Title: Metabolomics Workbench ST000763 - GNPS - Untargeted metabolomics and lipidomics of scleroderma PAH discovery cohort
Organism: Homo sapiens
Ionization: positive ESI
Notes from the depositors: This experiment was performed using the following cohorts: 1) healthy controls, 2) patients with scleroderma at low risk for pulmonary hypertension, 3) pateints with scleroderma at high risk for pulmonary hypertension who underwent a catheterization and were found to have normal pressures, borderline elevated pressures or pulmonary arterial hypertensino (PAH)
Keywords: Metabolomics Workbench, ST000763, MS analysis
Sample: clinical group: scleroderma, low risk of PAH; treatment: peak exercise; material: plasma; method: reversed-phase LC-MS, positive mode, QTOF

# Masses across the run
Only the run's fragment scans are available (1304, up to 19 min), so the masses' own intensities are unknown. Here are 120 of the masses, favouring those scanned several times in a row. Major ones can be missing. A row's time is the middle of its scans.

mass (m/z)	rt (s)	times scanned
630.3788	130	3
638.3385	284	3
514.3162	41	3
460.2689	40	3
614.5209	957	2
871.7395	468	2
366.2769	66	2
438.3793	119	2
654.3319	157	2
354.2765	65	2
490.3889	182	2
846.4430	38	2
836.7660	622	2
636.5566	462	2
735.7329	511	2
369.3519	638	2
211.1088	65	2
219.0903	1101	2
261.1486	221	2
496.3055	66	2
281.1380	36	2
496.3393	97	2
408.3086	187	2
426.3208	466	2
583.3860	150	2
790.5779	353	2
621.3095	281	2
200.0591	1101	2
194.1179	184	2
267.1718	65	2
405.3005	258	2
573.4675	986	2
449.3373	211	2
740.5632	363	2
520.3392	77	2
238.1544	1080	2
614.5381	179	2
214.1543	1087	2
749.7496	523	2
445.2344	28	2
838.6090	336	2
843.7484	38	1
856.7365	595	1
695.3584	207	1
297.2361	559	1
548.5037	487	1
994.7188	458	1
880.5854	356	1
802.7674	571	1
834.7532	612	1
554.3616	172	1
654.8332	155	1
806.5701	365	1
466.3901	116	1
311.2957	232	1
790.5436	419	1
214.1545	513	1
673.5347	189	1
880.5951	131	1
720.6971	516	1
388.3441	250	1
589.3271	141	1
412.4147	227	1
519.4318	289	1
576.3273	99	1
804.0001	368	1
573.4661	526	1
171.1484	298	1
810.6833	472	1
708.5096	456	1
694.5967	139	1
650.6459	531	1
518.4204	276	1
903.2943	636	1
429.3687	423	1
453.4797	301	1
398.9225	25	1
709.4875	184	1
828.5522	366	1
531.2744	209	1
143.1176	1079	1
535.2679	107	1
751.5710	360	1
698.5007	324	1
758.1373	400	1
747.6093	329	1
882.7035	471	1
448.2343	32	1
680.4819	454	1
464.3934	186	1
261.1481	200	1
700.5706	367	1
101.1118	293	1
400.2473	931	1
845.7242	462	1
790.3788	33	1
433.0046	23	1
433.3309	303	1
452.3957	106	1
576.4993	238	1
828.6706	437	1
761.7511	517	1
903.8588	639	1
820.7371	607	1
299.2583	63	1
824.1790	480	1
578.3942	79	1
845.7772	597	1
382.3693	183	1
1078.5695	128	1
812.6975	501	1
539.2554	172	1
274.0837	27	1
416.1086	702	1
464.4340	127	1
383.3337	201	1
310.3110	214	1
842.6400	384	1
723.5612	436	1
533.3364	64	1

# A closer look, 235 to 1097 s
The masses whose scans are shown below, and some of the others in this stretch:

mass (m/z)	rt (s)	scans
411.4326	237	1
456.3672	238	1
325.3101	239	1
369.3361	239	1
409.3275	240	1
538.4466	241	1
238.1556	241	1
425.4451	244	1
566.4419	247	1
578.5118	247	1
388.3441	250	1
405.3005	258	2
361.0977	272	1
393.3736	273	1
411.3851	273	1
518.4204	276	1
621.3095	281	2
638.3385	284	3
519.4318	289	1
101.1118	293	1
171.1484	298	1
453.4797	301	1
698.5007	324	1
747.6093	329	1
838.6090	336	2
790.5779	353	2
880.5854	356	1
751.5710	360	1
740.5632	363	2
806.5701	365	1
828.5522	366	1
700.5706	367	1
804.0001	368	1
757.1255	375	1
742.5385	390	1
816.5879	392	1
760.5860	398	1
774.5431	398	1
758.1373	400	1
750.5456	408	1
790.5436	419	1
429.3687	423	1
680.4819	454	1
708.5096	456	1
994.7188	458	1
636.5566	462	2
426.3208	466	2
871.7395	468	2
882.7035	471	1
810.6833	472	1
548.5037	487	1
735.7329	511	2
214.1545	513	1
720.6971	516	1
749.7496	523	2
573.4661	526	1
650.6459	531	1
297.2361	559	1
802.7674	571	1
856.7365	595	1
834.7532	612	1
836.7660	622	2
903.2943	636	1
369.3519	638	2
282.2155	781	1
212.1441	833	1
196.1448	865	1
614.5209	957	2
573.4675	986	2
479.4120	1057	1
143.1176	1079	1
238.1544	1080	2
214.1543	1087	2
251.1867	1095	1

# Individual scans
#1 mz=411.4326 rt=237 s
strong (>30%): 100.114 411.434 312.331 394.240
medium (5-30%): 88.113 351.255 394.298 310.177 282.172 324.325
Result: Composition C26H55N2O+; not identified further. This scan alone may not settle the call.

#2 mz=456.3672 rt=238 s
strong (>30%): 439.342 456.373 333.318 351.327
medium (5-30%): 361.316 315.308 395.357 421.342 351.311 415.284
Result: Precursor loses NH3 to 439.342. Tentative formulas, best first: C26H50NO5+ 0.79. Top candidate: [M+NH4]+ of C26H46O5.

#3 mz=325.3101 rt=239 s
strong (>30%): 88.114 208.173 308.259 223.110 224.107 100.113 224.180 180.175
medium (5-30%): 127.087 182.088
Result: Best ion formula, uncertain: C21H41O2+. This scan alone may not settle the call. Some main peaks are unassigned, so the spectrum may be mixed.

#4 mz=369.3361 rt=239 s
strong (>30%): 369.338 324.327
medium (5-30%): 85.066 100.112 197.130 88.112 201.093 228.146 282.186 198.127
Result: Best ion formula, uncertain: C23H45O3+.

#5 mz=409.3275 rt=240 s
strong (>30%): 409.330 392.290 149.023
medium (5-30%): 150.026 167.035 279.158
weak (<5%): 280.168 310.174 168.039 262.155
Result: Best ion formula, uncertain: C23H46NaO4+. This ion alone may not settle the call.

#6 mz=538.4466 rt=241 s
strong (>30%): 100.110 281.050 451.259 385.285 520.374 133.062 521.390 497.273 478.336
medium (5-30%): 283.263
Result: Unassigned.

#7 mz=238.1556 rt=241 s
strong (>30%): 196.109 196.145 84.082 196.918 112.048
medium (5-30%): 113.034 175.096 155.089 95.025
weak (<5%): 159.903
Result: Precursor loses C2H2O to 196.145, C3H6 to 196.109. By mass alone: 113.034 C4H5N2O2+, 84.082 C5H10N+. Tentative formulas, best first: C12H20N3O2+ 0.16.

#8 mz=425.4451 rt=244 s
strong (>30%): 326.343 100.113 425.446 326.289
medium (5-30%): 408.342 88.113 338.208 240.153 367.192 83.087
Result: Best ion formula, uncertain: C27H57N2O+. This scan alone may not settle the call. Confidence 0.82.

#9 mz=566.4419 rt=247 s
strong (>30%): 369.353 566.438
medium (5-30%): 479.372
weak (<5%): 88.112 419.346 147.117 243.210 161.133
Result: Peaks explained: 479.372 C29H51O5+, 369.353 C27H45+. Tentatively cholesteryl galactoside, CC(C)CCCC(C)C1CCC2C3CC=C4CC(OC5OC(CO)C(O)C(O)C5O)CCC4(C)C3CCC12C or a related isomer (C33H56O6, [M+NH4]+). Confidence 0.64. Likely class: Steroids and steroid derivatives.

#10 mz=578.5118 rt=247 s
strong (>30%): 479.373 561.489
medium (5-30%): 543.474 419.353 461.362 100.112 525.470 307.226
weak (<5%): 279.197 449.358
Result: Precursor loses NH3 to 561.489, H2O + NH3 to 543.474. Best ion formula, uncertain: C36H68NO4+. This scan alone may not settle the call.

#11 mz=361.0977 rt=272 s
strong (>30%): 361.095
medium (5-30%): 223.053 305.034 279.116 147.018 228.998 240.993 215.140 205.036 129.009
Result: Precursor loses C4H8 to 305.034. Best ion formula, uncertain: C15H23O6P2+. Possibly formed in the source. Confidence 0.61.

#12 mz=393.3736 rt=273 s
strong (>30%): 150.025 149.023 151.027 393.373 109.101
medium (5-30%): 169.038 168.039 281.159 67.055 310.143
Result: Best ion formula, uncertain: C26H49O2+. This ion alone may not settle the call. Some main peaks are unassigned, so the spectrum may be mixed.

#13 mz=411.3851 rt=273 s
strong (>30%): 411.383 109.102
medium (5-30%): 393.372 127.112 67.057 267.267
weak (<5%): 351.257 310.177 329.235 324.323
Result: Best ion formula, uncertain: C26H51O3+. This scan alone may not settle the call. Confidence 0.75.

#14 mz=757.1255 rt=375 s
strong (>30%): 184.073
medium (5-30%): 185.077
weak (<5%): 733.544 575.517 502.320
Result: Tentative formulas, best first: C32H30NaO20+ 0.08.

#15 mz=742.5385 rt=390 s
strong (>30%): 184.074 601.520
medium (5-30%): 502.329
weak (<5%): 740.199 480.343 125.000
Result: Composition C41H77NO8P+; not identified further. Confidence 0.98. Likely class: Glycerophospholipids.

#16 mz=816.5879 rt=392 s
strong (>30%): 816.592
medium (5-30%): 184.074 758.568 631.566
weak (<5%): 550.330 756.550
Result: Fragments: 631.566 C41H75O4+, 550.330 C30H49NO6P+, 184.074 C5H15NO4P+. Lipid: PC O-40:8 (C48H82NO7P, [M+H]+).

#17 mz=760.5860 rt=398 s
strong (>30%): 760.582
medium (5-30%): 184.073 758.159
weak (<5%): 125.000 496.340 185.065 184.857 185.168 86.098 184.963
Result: PC 34:1, C42H82NO8P, [M+H]+; phosphatidylcholine by its class-specific fragments.

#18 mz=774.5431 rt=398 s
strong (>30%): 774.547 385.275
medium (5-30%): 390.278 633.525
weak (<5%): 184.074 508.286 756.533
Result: Composition C45H77NO7P+; not identified further. Confidence 1.00. Likely class: Glycerophospholipids.

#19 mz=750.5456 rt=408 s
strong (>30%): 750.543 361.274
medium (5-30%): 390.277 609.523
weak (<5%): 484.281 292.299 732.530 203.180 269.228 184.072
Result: Assigned ions: 732.530 C43H75NO6P+, 484.281 C25H43NO6P+, 390.277 C20H41NO4P+, 361.274 C23H37O3+, 292.299 C20H38N+, 203.180 C15H23+. C43H77NO7P+; most likely C43H76NO7P as [M+H]+. No structure assigned. Confidence 0.99. Likely class: Glycerophospholipids.

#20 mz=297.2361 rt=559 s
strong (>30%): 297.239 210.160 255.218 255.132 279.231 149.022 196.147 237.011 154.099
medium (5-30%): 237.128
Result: No confident match or formula.

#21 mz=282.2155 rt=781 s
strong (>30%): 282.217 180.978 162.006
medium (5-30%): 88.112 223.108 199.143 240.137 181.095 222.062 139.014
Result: By mass alone: 88.112 C5H14N+.

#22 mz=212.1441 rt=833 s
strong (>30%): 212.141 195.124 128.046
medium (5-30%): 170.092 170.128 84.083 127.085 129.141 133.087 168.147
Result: Not annotated.

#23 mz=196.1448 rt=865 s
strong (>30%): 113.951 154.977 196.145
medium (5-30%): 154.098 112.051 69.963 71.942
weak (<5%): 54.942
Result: Precursor loses C3H6 to 154.098. Best ion formula, uncertain: C10H18N3O+. This ion alone may not settle the call. Some main peaks are unassigned, so the spectrum may be mixed.

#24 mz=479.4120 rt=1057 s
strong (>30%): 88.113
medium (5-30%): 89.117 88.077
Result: By mass alone: 88.113 C5H14N+, 88.077 C4H10NO+.

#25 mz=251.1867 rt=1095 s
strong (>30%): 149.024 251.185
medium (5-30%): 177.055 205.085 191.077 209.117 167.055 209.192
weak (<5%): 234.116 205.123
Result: Best ion formula, uncertain: C12H27O5+. The call may need more than this one scan. Some main peaks are unassigned, so the spectrum may be mixed.

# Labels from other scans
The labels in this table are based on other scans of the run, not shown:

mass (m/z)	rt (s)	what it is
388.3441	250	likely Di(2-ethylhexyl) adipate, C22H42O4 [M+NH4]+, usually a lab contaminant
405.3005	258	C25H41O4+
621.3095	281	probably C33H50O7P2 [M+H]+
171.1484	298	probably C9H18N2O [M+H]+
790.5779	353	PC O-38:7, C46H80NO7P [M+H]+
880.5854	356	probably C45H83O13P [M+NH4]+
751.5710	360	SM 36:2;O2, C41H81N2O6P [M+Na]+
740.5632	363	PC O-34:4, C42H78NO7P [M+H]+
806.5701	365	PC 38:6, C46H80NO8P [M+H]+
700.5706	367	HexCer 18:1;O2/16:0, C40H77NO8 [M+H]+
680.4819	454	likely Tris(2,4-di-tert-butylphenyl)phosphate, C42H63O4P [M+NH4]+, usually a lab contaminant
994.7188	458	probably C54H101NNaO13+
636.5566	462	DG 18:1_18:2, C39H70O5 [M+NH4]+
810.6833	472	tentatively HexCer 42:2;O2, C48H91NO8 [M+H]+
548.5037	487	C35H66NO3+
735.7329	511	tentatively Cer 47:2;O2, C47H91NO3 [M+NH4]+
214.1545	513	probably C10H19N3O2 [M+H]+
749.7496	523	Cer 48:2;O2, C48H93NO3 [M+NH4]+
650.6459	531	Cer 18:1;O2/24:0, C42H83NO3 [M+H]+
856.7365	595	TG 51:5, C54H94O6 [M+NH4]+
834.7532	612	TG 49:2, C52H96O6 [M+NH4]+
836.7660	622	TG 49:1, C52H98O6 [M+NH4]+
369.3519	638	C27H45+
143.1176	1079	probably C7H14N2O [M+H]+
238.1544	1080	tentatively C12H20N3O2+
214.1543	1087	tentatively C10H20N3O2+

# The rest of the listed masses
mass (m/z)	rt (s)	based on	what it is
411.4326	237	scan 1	probably C26H55N2O+
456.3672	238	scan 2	not assigned
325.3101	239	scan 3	tentatively C21H41O2+ (the spectrum may be mixed)
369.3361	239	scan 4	tentatively C23H45O3+
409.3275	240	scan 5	tentatively C23H46NaO4+
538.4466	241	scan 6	not assigned
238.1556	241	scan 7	not assigned
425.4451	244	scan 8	tentatively C27H57N2O+
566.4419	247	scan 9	tentatively cholesteryl galactoside or an isomer, C33H56O6 [M+NH4]+
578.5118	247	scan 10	tentatively C36H68NO4+
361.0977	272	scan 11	tentatively C15H23O6P2+
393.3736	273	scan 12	tentatively C26H49O2+ (the spectrum may be mixed)
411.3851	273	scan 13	tentatively C26H51O3+
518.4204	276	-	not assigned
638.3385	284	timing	probably [M+NH4]+ of the molecule that gives 621.3095 (C33H50O7P2)
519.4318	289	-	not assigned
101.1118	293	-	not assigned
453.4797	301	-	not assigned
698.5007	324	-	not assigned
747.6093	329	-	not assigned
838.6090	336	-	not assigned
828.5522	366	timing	probably [M+Na]+ of the molecule that gives 806.5701 (PC 38:6)
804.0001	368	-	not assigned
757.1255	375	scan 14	not assigned
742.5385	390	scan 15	C41H77NO8P+
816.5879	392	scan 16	PC O-40:8, C48H82NO7P [M+H]+
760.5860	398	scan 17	PC 34:1, C42H82NO8P [M+H]+
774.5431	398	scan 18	C45H77NO7P+
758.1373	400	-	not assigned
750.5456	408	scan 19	probably C43H76NO7P [M+H]+
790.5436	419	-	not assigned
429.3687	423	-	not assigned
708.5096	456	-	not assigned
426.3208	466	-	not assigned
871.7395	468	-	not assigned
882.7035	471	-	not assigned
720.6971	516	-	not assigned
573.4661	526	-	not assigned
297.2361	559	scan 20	not assigned
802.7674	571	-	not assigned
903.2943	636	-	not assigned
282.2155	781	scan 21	not assigned
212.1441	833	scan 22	not assigned
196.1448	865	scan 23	tentatively C10H18N3O+ (the spectrum may be mixed)
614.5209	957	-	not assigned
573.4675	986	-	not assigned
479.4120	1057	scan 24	not assigned
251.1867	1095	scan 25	tentatively C12H27O5+ (the spectrum may be mixed)

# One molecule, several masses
- At 281 s, 2 masses probably come from one molecule, C33H50O7P2: 621.3095 [M+H]+ and 638.3385 [M+NH4]+.
- At 365 s, 2 masses probably come from one molecule, PC 38:6 (C46H80NO8P): 806.5701 [M+H]+ and 828.5522 [M+Na]+.